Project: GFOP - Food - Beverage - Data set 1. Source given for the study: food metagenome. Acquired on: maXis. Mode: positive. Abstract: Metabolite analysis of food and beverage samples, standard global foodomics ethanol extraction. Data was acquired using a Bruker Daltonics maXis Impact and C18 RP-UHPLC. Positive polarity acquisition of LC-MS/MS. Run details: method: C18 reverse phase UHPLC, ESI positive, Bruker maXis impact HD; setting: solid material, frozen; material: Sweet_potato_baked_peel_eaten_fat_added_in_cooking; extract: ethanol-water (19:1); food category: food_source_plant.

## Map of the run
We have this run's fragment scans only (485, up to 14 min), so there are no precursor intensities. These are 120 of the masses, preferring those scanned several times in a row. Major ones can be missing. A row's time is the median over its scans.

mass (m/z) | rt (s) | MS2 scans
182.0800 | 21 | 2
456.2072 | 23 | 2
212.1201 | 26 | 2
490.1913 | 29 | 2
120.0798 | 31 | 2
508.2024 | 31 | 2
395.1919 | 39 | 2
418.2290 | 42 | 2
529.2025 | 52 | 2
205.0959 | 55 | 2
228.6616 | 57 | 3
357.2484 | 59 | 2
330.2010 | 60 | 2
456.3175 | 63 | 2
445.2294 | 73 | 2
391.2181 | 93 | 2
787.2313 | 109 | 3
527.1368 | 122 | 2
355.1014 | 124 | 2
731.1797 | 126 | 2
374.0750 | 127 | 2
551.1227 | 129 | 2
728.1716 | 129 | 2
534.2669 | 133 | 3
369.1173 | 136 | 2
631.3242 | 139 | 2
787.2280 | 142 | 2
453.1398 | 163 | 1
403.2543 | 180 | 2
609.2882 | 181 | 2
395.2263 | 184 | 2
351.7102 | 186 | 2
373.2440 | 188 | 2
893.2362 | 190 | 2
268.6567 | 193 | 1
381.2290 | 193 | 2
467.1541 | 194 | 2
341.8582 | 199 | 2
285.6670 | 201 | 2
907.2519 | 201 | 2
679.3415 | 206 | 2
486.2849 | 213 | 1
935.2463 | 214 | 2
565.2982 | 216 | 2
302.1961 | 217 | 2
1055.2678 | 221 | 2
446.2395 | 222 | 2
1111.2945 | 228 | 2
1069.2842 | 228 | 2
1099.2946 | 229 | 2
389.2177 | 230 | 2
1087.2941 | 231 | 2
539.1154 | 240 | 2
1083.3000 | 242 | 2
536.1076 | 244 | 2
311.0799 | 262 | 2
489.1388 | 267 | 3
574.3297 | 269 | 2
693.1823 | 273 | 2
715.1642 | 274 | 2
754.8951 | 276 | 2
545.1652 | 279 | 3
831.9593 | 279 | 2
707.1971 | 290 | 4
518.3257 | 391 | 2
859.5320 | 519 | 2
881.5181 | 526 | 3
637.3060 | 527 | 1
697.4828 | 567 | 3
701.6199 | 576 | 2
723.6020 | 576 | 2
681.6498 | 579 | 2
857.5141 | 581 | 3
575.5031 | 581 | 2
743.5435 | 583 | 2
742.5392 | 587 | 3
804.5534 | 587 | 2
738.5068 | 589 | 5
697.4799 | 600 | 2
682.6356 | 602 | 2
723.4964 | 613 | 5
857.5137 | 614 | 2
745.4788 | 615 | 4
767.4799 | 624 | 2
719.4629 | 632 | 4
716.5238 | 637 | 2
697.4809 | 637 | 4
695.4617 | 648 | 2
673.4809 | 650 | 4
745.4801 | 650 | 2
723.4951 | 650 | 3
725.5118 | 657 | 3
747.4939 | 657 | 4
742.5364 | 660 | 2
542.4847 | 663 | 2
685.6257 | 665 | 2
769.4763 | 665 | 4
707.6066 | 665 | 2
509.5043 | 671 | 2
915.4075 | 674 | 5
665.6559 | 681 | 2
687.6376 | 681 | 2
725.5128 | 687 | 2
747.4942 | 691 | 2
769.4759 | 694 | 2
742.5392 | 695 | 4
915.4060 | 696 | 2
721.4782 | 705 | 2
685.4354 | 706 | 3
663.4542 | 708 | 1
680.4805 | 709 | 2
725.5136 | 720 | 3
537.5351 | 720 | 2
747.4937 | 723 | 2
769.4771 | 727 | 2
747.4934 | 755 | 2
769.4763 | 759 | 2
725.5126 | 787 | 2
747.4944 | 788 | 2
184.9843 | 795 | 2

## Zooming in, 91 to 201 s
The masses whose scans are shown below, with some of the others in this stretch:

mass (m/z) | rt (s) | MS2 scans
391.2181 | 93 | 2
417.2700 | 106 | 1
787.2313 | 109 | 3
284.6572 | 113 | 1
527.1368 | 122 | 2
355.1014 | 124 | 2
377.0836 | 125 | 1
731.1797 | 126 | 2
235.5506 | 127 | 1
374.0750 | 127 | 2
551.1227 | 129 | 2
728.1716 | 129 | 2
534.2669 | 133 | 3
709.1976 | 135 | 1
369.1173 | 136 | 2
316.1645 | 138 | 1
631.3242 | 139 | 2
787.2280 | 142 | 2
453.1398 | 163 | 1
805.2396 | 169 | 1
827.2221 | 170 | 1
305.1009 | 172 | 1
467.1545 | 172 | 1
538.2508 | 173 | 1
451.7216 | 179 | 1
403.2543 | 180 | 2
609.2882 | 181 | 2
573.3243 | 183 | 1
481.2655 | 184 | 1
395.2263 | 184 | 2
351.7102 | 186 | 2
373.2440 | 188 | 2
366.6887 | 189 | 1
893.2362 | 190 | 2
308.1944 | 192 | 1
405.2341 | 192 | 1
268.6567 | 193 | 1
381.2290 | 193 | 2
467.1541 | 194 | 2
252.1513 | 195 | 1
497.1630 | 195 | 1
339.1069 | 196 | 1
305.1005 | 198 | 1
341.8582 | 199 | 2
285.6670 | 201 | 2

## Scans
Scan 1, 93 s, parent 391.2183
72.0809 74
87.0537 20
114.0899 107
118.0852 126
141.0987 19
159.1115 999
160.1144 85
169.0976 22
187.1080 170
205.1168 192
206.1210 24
Ion C16H31N4O7+, likely [M+H]+ of C16H30N4O7; structure open. Confidence 0.98.
Ranked candidates for C16H30N4O7 [M+H]+: 20% CC(C)C(NC(=O)C(CO)NC(=O)C(NC(=O)C(N)CO)C(C)C)C(=O)O (in silico); 80% other
Peak assignments: m/z 72.0809 C4H10N+; m/z 114.0899 C6H12NO+; m/z 118.0852 C5H12NO2+; m/z 159.1115 C7H15N2O2+; m/z 187.1080 C8H15N2O3+; m/z 205.1168 C8H17N2O4+

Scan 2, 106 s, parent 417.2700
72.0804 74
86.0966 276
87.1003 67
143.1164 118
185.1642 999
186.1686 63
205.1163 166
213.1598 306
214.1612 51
Ion C19H37N4O6+, likely [M+H]+ of C19H36N4O6; structure open. Confidence 0.97.
Peak assignments: m/z 72.0804 C4H10N+; m/z 86.0966 C5H12N+; m/z 143.1164 C7H15N2O+; m/z 185.1642 C10H21N2O+; m/z 205.1163 C8H17N2O4+; m/z 213.1598 C11H21N2O2+

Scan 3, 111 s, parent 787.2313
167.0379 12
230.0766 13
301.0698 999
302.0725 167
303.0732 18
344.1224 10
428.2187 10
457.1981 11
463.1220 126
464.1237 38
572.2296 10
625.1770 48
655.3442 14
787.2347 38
Ion C34H43O21+, likely [M+H]+ of C34H42O21; structure open. Confidence 0.74.
Peak assignments: m/z 301.0698 C16H13O6+; m/z 463.1220 C22H23O11+

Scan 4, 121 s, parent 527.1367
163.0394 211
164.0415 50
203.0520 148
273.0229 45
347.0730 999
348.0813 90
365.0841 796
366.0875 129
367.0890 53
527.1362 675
Tentatively O=C(C=Cc1ccc(O)c(O)c1)OC1C(OC2(CO)OC(CO)C(O)C2O)OC(CO)C(O)C1O or a related isomer (C21H28O14, [M+Na]+). Confidence 0.52.
Ranked candidates for C21H28O14 [M+Na]+: 11% O=C(C=Cc1ccc(O)c(O)c1)OC1C(OC2(CO)OC(CO)C(O)C2O)OC(CO)C(O)C1O; 89% other
Peak assignments: m/z 273.0229 C10H9O9+; m/z 347.0730 C15H16NaO8+; m/z 527.1362 precursor

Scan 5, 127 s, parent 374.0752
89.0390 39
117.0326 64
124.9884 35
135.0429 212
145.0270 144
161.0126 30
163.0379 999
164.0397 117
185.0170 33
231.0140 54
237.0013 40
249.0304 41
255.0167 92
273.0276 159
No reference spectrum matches. No confident formula.

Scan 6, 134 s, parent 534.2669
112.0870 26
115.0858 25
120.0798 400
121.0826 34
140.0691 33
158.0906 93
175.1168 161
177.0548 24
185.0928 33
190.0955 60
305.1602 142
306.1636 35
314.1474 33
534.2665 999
Tentative composition C26H41NNaO9+. Another ion of the same compound would help confirm this. Confidence 0.70.
Peak assignments: m/z 120.0798 C8H10N+; m/z 140.0691 C7H10NO2+; m/z 177.0548 C10H9O3+; m/z 185.0928 C11H14NaO+; m/z 534.2665 precursor

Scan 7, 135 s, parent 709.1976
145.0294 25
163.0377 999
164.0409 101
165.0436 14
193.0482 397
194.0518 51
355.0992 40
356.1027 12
Tentatively Chlorogenic Acid, O=C(C=Cc1ccc(O)c(O)c1)OC1CC(O)(C(=O)O)CC(O)C1O or a related isomer (C16H18O9, [2M+H]+). Another ion of the same compound would help confirm this. Confidence 0.61.
Peak assignments: m/z 163.0377 C9H7O3+; m/z 193.0482 C10H9O4+; m/z 355.0992 C16H19O9+

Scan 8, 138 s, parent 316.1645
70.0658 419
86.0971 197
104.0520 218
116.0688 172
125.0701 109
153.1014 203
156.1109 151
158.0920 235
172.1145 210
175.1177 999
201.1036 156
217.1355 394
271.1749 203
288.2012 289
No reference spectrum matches. No confident formula. Fragments with one fitting formula: 116.0688 C5H10NO2+, 86.0971 C5H12N+, 70.0658 C4H8N+.

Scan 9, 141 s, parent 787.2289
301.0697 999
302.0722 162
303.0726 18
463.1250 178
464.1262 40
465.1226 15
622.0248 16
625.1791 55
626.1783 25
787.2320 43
Ion C34H43O21+, likely [M+H]+ of C34H42O21; structure open. Confidence 0.74.
Peak assignments: m/z 301.0697 C16H13O6+; m/z 463.1250 C15H27O16+; m/z 787.2320 precursor

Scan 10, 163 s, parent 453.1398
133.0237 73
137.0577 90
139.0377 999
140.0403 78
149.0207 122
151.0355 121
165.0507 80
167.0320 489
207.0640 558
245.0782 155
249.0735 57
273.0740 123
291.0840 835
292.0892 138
Ion C21H25O11+, likely [M+H]+ of C21H24O11; structure open. Confidence 0.99.
Peak assignments: m/z 137.0577 C8H9O2+; m/z 139.0377 C7H7O3+; m/z 167.0320 C8H7O4+; m/z 207.0640 C11H11O4+; m/z 245.0782 C14H13O4+; m/z 249.0735 C13H13O5+; m/z 273.0740 C15H13O5+; m/z 291.0840 C15H15O6+

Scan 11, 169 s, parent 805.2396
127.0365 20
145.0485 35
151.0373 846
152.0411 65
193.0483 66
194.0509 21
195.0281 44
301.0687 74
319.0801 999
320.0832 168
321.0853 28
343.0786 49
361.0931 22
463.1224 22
Ion formula C34H45O22+; adduct and structure open. Confidence 0.98.
Peak assignments: m/z 151.0373 C8H7O3+; m/z 193.0483 C10H9O4+; m/z 195.0281 C9H7O5+; m/z 301.0687 C16H13O6+; m/z 319.0801 C16H15O7+; m/z 343.0786 C18H15O7+

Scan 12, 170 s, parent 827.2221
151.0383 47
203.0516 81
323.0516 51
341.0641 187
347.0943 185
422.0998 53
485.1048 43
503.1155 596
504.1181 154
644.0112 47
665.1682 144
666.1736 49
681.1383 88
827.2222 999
Ion C34H44NaO22+, likely [M+Na]+ of C34H44O22; structure open. Another ion of the same compound would help confirm this. Confidence 0.91.
Peak assignments: m/z 151.0383 C8H7O3+; m/z 203.0516 C6H12NaO6+; m/z 827.2222 precursor

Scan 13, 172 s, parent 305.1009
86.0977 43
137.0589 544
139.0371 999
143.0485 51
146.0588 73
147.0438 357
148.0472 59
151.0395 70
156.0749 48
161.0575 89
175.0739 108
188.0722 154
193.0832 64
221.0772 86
Ion formula C16H17O6+; adduct and structure open. Confidence 1.00.
Peak assignments: m/z 137.0589 C8H9O2+; m/z 139.0371 C7H7O3+; m/z 143.0485 C10H7O+; m/z 147.0438 C9H7O2+; m/z 161.0575 C10H9O2+; m/z 175.0739 C11H11O2+; m/z 193.0832 C11H13O3+

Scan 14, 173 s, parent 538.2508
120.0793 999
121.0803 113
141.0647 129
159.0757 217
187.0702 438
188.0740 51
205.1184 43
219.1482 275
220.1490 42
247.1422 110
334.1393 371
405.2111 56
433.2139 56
Ion C24H36N5O9+, likely [M+H]+ of C24H35N5O9; structure open. A better scan would help confirm this. Confidence 0.87.
Ranked candidates for C24H35N5O9 [M+H]+: 6% CC(C)CC(NC(=O)C(CCC(=O)O)NC(=O)C(CC(N)=O)NC(=O)C(N)Cc1ccc(O)cc1)C(=O)O (in silico); 6% CCC(C)C(NC(=O)C(CCC(=O)O)NC(=O)C(CC(N)=O)NC(=O)C(N)Cc1ccc(O)cc1)C(=O)O (in silico); 88% other
Peak assignments: m/z 120.0793 C8H10N+; m/z 141.0647 C6H9N2O2+; m/z 159.0757 C6H11N2O3+; m/z 187.0702 C7H11N2O4+; m/z 205.1184 C8H17N2O4+; m/z 219.1482 C13H19N2O+; m/z 247.1422 C14H19N2O2+; m/z 433.2139 C19H33N2O9+

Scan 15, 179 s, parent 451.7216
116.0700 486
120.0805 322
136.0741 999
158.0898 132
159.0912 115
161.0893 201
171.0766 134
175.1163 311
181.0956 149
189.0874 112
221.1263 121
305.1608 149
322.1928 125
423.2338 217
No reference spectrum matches. No confident formula. Fragments with one fitting formula: 120.0805 C8H10N+, 116.0700 C5H10NO2+.

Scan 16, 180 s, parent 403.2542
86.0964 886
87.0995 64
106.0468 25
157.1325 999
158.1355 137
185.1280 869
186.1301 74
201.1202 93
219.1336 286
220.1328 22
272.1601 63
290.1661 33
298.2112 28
Ion C18H35N4O6+, likely [M+H]+ of C18H34N4O6; structure open. Confidence 0.96.
Peak assignments: m/z 86.0964 C5H12N+; m/z 157.1325 C8H17N2O+; m/z 185.1280 C9H17N2O2+; m/z 201.1202 C9H17N2O3+; m/z 219.1336 C9H19N2O4+

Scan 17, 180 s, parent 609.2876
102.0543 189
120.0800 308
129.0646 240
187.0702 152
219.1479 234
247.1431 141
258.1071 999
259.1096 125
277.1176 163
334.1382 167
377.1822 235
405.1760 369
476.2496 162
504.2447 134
Ion C27H41N6O10+, likely [M+H]+ of C27H40N6O10; structure open. Confidence 0.91. Likely class: Polypeptides.
Ranked candidates for C27H40N6O10 [M+H]+: 11% CC(N)C(=O)NCC(=O)NC(CCC(=O)O)C(=O)NC(Cc1ccccc1)C(=O)NC(C(=O)NC(CO)C(=O)O)C(C)C (in silico); 89% other
Peak assignments: m/z 102.0543 C4H8NO2+; m/z 120.0800 C8H10N+; m/z 129.0646 C5H9N2O2+; m/z 219.1479 C13H19N2O+; m/z 247.1431 C14H19N2O2+; m/z 258.1071 C10H16N3O5+; m/z 334.1382 C16H20N3O5+; m/z 504.2447 C24H34N5O7+

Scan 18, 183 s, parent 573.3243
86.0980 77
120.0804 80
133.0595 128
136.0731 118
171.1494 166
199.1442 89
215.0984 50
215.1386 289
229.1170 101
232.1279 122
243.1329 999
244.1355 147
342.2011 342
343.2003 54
Tentative composition C25H45N6O9+. Another ion of the same compound would help confirm this. Confidence 0.58.
Peak assignments: m/z 120.0804 C8H10N+; m/z 133.0595 C4H9N2O3+; m/z 171.1494 C9H19N2O+; m/z 199.1442 C10H19N2O2+; m/z 215.0984 C4H15N4O6+; m/z 215.1386 C10H19N2O3+; m/z 232.1279 C9H18N3O4+; m/z 342.2011 C16H28N3O5+

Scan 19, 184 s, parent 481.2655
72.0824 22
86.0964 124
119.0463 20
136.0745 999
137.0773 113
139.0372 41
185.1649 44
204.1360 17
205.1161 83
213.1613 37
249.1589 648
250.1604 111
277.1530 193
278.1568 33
Ion C23H37N4O7+, likely [M+H]+ of C23H36N4O7; structure open. Confidence 0.99.
Peak assignments: m/z 86.0964 C5H12N+; m/z 136.0745 C8H10NO+; m/z 139.0372 C7H7O3+; m/z 185.1649 C10H21N2O+; m/z 205.1161 C8H17N2O4+; m/z 249.1589 C14H21N2O2+; m/z 277.1530 C15H21N2O3+

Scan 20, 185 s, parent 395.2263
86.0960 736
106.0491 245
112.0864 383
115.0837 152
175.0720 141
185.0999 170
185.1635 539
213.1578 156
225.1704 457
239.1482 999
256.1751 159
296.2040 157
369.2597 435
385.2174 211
Ion C17H32N4NaO5+, likely [M+Na]+ of C17H32N4O5; structure open. Another ion of the same compound would help confirm this. Confidence 0.90.
Peak assignments: m/z 86.0960 C5H12N+; m/z 106.0491 C3H8NO3+; m/z 112.0864 C5H10N3+; m/z 175.0720 C9H12NaO2+; m/z 185.0999 C5H14N4NaO2+; m/z 185.1635 C10H21N2O+; m/z 225.1704 C11H21N4O+; m/z 256.1751 C14H23N3Na+

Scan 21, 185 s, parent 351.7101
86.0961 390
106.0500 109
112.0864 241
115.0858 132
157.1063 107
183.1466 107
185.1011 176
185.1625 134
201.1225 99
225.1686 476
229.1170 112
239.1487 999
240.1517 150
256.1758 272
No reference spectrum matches. No confident formula. Fragments with one fitting formula: 115.0858 C5H11N2O+, 86.0961 C5H12N+.

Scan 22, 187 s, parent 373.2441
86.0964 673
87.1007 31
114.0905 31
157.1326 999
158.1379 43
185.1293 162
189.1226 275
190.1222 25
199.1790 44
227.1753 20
Appears at about the same time as scan 20, and the two masses fit one molecule, C17H32N4O5, as [M+Na]+ there and [M+H]+ here. The ion is then C17H33N4O5+.
Peak assignments: m/z 86.0964 C5H12N+; m/z 157.1326 C8H17N2O+; m/z 189.1226 C8H17N2O3+; m/z 199.1790 C11H23N2O+

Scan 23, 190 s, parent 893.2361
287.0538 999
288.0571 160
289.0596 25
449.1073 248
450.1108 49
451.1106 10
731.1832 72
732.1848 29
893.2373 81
Tentatively Cyanidin-3-p-hydroxybenzoyl sophoroside-5-glucoside, O=C(OCC1OC(OC2C(Oc3cc4c(OC5OC(CO)C(O)C(O)C5O)cc(O)cc4[o+]c3-c3ccc(O)c(O)c3)OC(CO)C(O)C2O)C(O)C(O)C1O)c1ccc(O)cc1 or a related isomer (C40H45O23, [M]+). Confidence 0.51.
Ranked candidates for C40H45O23 [M]+: 41% Cyanidin-3-p-hydroxybenzoyl sophoroside-5-glucoside, O=C(OCC1OC(OC2C(Oc3cc4c(OC5OC(CO)C(O)C(O)C5O)cc(O)cc4[o+]c3-c3ccc(O)c(O)c3)OC(CO)C(O)C2O)C(O)C(O)C1O)c1ccc(O)cc1; 23% O=C(OCC1OC(Oc2cc3c(OC4OC(CO)C(O)C(O)C4O)cc(O)cc3[o+]c2-c2ccc(O)c(O)c2)C(OC2OC(CO)C(O)C(O)C2O)C(O)C1O)c1ccc(O)cc1; 11% O=C(OCC1OC(Oc2cc(O)c3cc(OC4OC(CO)C(O)C(O)C4O)c(-c4ccc(O)c(O)c4)[o+]c3c2)C(O)C(O)C1O)c1ccc(OC2OC(CO)C(O)C(O)C2O)cc1; 25% other
Peak assignments: m/z 287.0538 C15H11O6+; m/z 893.2373 precursor

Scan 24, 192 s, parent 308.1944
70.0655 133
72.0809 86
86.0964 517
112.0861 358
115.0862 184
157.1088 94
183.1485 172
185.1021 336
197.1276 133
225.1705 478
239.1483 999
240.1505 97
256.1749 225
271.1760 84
Tentative composition C16H26N3O3+. The call may need more than this one scan. Confidence 0.54.
Peak assignments: m/z 70.0655 C4H8N+; m/z 72.0809 C4H10N+; m/z 86.0964 C5H12N+; m/z 112.0861 C5H10N3+; m/z 115.0862 C5H11N2O+; m/z 183.1485 C10H19N2O+; m/z 197.1276 C10H17N2O2+

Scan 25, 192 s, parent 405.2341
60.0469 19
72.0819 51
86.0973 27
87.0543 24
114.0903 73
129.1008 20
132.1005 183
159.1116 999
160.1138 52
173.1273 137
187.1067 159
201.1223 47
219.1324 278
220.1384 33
Ion C17H33N4O7+, likely [M+H]+ of C17H32N4O7; structure open. Confidence 0.99.
Ranked candidates for C17H32N4O7 [M+H]+: 16% CC(C)CC(NC(=O)C(CO)NC(=O)C(NC(=O)C(N)CO)C(C)C)C(=O)O (in silico); 6% CCC(C)C(NC(=O)C(CO)NC(=O)C(NC(=O)C(N)CO)C(C)C)C(=O)O (in silico); 78% other
Peak assignments: m/z 114.0903 C6H12NO+; m/z 132.1005 C6H14NO2+; m/z 159.1116 C7H15N2O2+; m/z 173.1273 C8H17N2O2+; m/z 187.1067 C8H15N2O3+; m/z 201.1223 C9H17N2O3+; m/z 219.1324 C9H19N2O4+

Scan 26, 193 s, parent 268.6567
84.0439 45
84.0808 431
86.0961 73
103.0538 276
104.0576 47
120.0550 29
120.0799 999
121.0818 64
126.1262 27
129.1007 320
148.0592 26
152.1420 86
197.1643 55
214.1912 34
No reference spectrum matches. No confident formula.

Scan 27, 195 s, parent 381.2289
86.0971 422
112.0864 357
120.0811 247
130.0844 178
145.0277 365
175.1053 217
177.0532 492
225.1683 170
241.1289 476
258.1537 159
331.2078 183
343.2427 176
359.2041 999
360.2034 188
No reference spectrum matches. No confident formula. Fragments with one fitting formula: 120.0811 C8H10N+, 86.0971 C5H12N+.

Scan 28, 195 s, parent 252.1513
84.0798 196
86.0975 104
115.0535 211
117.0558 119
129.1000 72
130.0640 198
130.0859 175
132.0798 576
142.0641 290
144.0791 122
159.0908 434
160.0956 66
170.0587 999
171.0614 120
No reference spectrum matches. No confident formula. Fragments with one fitting formula: 132.0798 C9H10N+, 84.0798 C5H10N+.

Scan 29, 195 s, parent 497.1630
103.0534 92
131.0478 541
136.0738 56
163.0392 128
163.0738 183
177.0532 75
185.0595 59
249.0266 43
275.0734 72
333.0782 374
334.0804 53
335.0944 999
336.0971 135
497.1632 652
Ion C21H30NaO12+, likely [M+Na]+ of C21H30O12; structure open. Confidence 0.97.
Ranked candidates for C21H30O12 [M+Na]+: 14% COc1cc(C=CCOC2OC(COC3OCC(O)(CO)C3O)C(O)C(O)C2O)ccc1O; 86% other
Peak assignments: m/z 103.0534 C8H7+; m/z 131.0478 C9H7O+; m/z 163.0392 C9H7O3+; m/z 163.0738 C10H11O2+; m/z 177.0532 C10H9O3+; m/z 185.0595 C12H9O2+; m/z 497.1632 precursor

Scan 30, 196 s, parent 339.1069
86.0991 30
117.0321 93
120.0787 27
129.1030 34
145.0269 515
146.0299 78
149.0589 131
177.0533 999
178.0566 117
Ion formula C16H19O8+; adduct and structure open. Confidence 0.99.
Peak assignments: m/z 117.0321 C8H5O+; m/z 145.0269 C9H5O2+; m/z 149.0589 C9H9O2+; m/z 177.0533 C10H9O3+

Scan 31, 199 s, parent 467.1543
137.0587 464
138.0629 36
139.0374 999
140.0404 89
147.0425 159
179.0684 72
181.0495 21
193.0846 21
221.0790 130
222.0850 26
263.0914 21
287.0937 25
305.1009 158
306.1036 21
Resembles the [M+H]+ spectrum of Catechin 3-O-glucose (OCC1OC(OC2Cc3c(O)cc(O)cc3OC2c2ccc(O)c(O)c2)C(O)C(O)C1O, m/z 453.1391); the precursor differs by +CH2. 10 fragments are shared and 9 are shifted. That gives C22H26O11 ([M+H]+). Reads as one more CH2 (methylated form or homolog). The formula is firmer than the structure.
Peak assignments: m/z 137.0587 C8H9O2+; m/z 139.0374 C7H7O3+; m/z 147.0425 C9H7O2+; m/z 179.0684 C10H11O3+; m/z 181.0495 C9H9O4+; m/z 193.0846 C11H13O3+; m/z 221.0790 C12H13O4+; m/z 287.0937 C9H19O10+; m/z 305.1009 C16H17O6+

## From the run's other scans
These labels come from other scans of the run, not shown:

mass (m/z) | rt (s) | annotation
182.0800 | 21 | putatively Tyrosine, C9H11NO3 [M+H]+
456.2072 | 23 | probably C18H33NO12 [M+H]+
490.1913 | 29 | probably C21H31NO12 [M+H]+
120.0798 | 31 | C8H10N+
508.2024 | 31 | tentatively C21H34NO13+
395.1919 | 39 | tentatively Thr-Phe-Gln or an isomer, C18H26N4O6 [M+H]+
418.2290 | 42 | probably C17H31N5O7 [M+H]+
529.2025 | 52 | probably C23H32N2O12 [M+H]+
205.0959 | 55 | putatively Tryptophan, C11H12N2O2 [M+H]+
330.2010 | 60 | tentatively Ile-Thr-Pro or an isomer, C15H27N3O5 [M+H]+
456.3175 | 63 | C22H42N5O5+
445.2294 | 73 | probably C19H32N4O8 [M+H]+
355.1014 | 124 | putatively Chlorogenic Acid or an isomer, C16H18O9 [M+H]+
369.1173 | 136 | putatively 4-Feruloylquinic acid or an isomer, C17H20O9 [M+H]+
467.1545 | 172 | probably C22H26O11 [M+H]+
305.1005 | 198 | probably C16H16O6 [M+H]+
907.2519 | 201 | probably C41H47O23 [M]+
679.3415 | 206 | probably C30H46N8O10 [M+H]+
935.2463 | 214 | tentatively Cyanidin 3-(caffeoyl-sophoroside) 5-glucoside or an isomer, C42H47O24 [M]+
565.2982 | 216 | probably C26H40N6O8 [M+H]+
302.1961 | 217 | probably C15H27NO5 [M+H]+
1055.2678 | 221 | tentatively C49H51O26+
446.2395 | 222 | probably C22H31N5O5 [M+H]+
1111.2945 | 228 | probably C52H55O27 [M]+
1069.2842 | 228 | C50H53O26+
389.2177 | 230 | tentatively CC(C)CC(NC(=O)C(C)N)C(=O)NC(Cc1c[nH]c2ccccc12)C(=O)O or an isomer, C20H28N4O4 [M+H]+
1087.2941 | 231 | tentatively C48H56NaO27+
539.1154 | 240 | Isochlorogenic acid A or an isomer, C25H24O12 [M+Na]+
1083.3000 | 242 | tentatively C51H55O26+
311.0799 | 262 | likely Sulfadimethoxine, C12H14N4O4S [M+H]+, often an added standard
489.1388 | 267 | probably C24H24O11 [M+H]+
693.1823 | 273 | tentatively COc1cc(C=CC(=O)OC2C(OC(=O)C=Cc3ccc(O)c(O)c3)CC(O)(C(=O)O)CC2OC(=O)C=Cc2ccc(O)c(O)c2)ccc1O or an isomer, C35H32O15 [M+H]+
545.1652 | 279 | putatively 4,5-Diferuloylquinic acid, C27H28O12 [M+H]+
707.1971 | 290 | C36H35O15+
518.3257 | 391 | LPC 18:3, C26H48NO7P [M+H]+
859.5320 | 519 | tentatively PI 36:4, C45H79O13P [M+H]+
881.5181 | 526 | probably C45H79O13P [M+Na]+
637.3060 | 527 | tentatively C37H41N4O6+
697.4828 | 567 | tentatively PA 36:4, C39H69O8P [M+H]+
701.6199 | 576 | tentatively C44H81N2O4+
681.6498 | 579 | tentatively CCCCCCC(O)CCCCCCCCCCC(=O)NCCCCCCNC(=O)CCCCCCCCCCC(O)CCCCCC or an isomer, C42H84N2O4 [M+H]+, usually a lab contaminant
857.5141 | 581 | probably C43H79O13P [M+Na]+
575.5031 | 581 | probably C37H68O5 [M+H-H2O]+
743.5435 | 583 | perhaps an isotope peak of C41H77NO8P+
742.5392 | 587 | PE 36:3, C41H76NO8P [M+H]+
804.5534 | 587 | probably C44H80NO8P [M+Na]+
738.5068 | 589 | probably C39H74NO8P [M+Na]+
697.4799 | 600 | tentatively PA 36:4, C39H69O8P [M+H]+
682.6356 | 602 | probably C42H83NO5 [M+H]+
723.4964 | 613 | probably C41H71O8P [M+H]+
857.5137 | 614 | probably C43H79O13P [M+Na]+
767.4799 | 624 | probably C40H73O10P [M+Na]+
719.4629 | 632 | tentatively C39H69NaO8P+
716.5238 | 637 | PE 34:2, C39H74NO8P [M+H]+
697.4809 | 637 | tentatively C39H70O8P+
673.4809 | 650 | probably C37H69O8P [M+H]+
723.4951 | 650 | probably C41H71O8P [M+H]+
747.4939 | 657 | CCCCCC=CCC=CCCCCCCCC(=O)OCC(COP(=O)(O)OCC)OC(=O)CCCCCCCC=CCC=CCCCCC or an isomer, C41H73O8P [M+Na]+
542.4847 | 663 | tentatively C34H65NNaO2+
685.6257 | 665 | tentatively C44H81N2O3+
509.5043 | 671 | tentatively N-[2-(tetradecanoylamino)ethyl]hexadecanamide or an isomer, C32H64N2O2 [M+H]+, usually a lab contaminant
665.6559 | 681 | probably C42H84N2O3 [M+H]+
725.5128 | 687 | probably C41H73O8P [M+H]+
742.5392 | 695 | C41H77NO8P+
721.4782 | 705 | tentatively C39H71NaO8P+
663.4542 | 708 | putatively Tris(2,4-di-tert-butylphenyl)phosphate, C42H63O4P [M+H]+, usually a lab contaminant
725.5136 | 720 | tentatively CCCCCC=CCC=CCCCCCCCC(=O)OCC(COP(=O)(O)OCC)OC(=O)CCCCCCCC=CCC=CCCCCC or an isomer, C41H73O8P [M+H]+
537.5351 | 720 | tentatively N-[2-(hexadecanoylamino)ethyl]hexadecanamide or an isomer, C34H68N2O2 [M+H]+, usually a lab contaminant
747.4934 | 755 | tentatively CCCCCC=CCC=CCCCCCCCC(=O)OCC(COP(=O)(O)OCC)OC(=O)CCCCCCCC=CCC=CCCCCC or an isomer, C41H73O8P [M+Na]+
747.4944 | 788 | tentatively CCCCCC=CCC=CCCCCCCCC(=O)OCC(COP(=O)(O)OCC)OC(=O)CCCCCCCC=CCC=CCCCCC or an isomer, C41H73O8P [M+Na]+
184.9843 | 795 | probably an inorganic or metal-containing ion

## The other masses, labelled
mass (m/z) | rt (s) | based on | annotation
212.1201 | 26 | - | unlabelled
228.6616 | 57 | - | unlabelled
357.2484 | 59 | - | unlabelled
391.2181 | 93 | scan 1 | probably C16H30N4O7 [M+H]+
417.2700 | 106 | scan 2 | probably C19H36N4O6 [M+H]+
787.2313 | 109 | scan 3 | probably C34H42O21 [M+H]+
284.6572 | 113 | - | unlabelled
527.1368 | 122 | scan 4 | tentatively O=C(C=Cc1ccc(O)c(O)c1)OC1C(OC2(CO)OC(CO)C(O)C2O)OC(CO)C(O)C1O or an isomer, C21H28O14 [M+Na]+
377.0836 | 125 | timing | probably [M+Na]+ of the molecule that gives 355.1014 (putatively Chlorogenic Acid or an isomer)
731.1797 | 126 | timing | probably [2M+Na]+ of the molecule that gives 355.1014 (putatively Chlorogenic Acid or an isomer)
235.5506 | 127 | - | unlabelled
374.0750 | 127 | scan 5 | unlabelled
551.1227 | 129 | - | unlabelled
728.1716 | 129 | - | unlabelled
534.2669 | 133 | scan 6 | tentatively C26H41NNaO9+
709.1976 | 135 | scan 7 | tentatively Chlorogenic Acid or an isomer, C16H18O9 [2M+H]+
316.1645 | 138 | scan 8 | unlabelled
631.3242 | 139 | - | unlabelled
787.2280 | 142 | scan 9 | probably C34H42O21 [M+H]+
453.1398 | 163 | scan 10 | probably C21H24O11 [M+H]+
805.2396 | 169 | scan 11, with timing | probably [M+H]+ of the molecule that gives 827.2221 (C34H44O22)
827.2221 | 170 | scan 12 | probably C34H44O22 [M+Na]+
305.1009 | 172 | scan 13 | C16H17O6+
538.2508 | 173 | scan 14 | probably C24H35N5O9 [M+H]+
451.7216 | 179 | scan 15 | unlabelled
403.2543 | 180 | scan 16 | probably C18H34N4O6 [M+H]+
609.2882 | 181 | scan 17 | probably C27H40N6O10 [M+H]+
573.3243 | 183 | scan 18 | tentatively C25H45N6O9+
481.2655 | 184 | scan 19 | probably C23H36N4O7 [M+H]+
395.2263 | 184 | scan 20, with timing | probably [M+Na]+ of the molecule that gives 373.2440 (C17H32N4O5)
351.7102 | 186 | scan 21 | unlabelled
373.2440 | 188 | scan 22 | probably C17H32N4O5 [M+H]+
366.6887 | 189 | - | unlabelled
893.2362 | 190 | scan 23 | tentatively Cyanidin-3-p-hydroxybenzoyl sophoroside-5-glucoside or an isomer, C40H45O23 [M]+
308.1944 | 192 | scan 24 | tentatively C16H26N3O3+
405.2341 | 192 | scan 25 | probably C17H32N4O7 [M+H]+
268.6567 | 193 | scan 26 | unlabelled
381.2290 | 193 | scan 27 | unlabelled
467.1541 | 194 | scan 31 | probably C22H26O11 [M+H]+
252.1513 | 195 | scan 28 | unlabelled
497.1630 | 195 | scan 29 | probably C21H30O12 [M+Na]+
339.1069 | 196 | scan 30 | C16H19O8+
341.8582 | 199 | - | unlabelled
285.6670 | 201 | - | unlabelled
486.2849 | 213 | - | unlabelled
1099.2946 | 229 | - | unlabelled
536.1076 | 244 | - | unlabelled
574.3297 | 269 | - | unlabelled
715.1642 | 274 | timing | probably [M+Na]+ of the molecule that gives 693.1823 (C35H32O15)
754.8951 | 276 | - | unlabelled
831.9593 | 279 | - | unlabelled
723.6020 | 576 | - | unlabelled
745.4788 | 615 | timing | probably [M+Na]+ of the molecule that gives 723.4964 (C41H71O8P)
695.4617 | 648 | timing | probably [M+Na]+ of the molecule that gives 673.4809 (C37H69O8P)
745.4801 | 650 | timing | probably [M+Na]+ of the molecule that gives 723.4951 (C41H71O8P)
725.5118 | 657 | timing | probably [M+H]+ of the molecule that gives 747.4939 (C41H73O8P)
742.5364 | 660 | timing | probably [M+NH4]+ of the molecule that gives 747.4939 (C41H73O8P)
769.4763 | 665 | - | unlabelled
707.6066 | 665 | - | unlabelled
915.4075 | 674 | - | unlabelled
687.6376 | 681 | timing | probably [M+Na]+ of the molecule that gives 665.6559 (C42H84N2O3)
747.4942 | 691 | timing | probably [M+Na]+ of the molecule that gives 725.5128 (C41H73O8P)
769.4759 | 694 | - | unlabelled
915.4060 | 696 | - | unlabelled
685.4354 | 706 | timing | probably [M+Na]+ of the molecule that gives 663.4542 (putatively Tris(2,4-di-tert-butylphenyl)phosphate), usually a lab contaminant
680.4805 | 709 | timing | probably [M+NH4]+ of the molecule that gives 663.4542 (putatively Tris(2,4-di-tert-butylphenyl)phosphate), usually a lab contaminant
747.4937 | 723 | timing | probably [M+Na]+ of the molecule that gives 725.5136 (C41H73O8P)
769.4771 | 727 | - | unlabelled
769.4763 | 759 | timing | probably [M+2Na-H]+ of the molecule that gives 747.4934 (C41H73O8P)
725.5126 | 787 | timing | probably [M+H]+ of the molecule that gives 747.4944 (C41H73O8P)

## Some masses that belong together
- At 124 s, 3 masses probably come from one molecule, putatively Chlorogenic Acid or an isomer (C16H18O9): 355.1014 [M+H]+, 377.0836 [M+Na]+ and 731.1797 [2M+Na]+.
- At 170 s, 2 masses probably come from one molecule, C34H44O22: 827.2221 [M+Na]+ and 805.2396 [M+H]+.
- At 188 s, 2 masses probably come from one molecule, C17H32N4O5: 373.2440 [M+H]+ and 395.2263 [M+Na]+.
- At 273 s, 2 masses probably come from one molecule, tentatively COc1cc(C=CC(=O)OC2C(OC(=O)C=Cc3ccc(O)c(O)c3)CC(O)(C(=O)O)CC2OC(=O)C=Cc2ccc(O)c(O)c2)ccc1O or an isomer (C35H32O15): 693.1823 [M+H]+ and 715.1642 [M+Na]+.
- At 613 s, 2 masses probably come from one molecule, C41H71O8P: 723.4964 [M+H]+ and 745.4788 [M+Na]+.
- At 650 s, 2 masses probably come from one molecule, C37H69O8P: 673.4809 [M+H]+ and 695.4617 [M+Na]+.
- At 650 s, 2 masses probably come from one molecule, C41H71O8P: 723.4951 [M+H]+ and 745.4801 [M+Na]+.
- At 657 s, 3 masses probably come from one molecule, CCCCCC=CCC=CCCCCCCCC(=O)OCC(COP(=O)(O)OCC)OC(=O)CCCCCCCC=CCC=CCCCCC or an isomer (C41H73O8P): 747.4939 [M+Na]+, 725.5118 [M+H]+ and 742.5364 [M+NH4]+.
- At 681 s, 2 masses probably come from one molecule, C42H84N2O3: 665.6559 [M+H]+ and 687.6376 [M+Na]+.
- At 687 s, 2 masses probably come from one molecule, C41H73O8P: 725.5128 [M+H]+ and 747.4942 [M+Na]+.
- At 708 s, 3 masses probably come from one molecule, putatively Tris(2,4-di-tert-butylphenyl)phosphate (C42H63O4P), usually a lab contaminant: 663.4542 [M+H]+, 685.4354 [M+Na]+ and 680.4805 [M+NH4]+.
- At 720 s, 2 masses probably come from one molecule, tentatively CCCCCC=CCC=CCCCCCCCC(=O)OCC(COP(=O)(O)OCC)OC(=O)CCCCCCCC=CCC=CCCCCC or an isomer (C41H73O8P): 725.5136 [M+H]+ and 747.4937 [M+Na]+.
- At 755 s, 2 masses probably come from one molecule, tentatively CCCCCC=CCC=CCCCCCCCC(=O)OCC(COP(=O)(O)OCC)OC(=O)CCCCCCCC=CCC=CCCCCC or an isomer (C41H73O8P): 747.4934 [M+Na]+ and 769.4763 [M+2Na-H]+.
- At 788 s, 2 masses probably come from one molecule, tentatively CCCCCC=CCC=CCCCCCCCC(=O)OCC(COP(=O)(O)OCC)OC(=O)CCCCCCCC=CCC=CCCCCC or an isomer (C41H73O8P): 747.4944 [M+Na]+ and 725.5126 [M+H]+.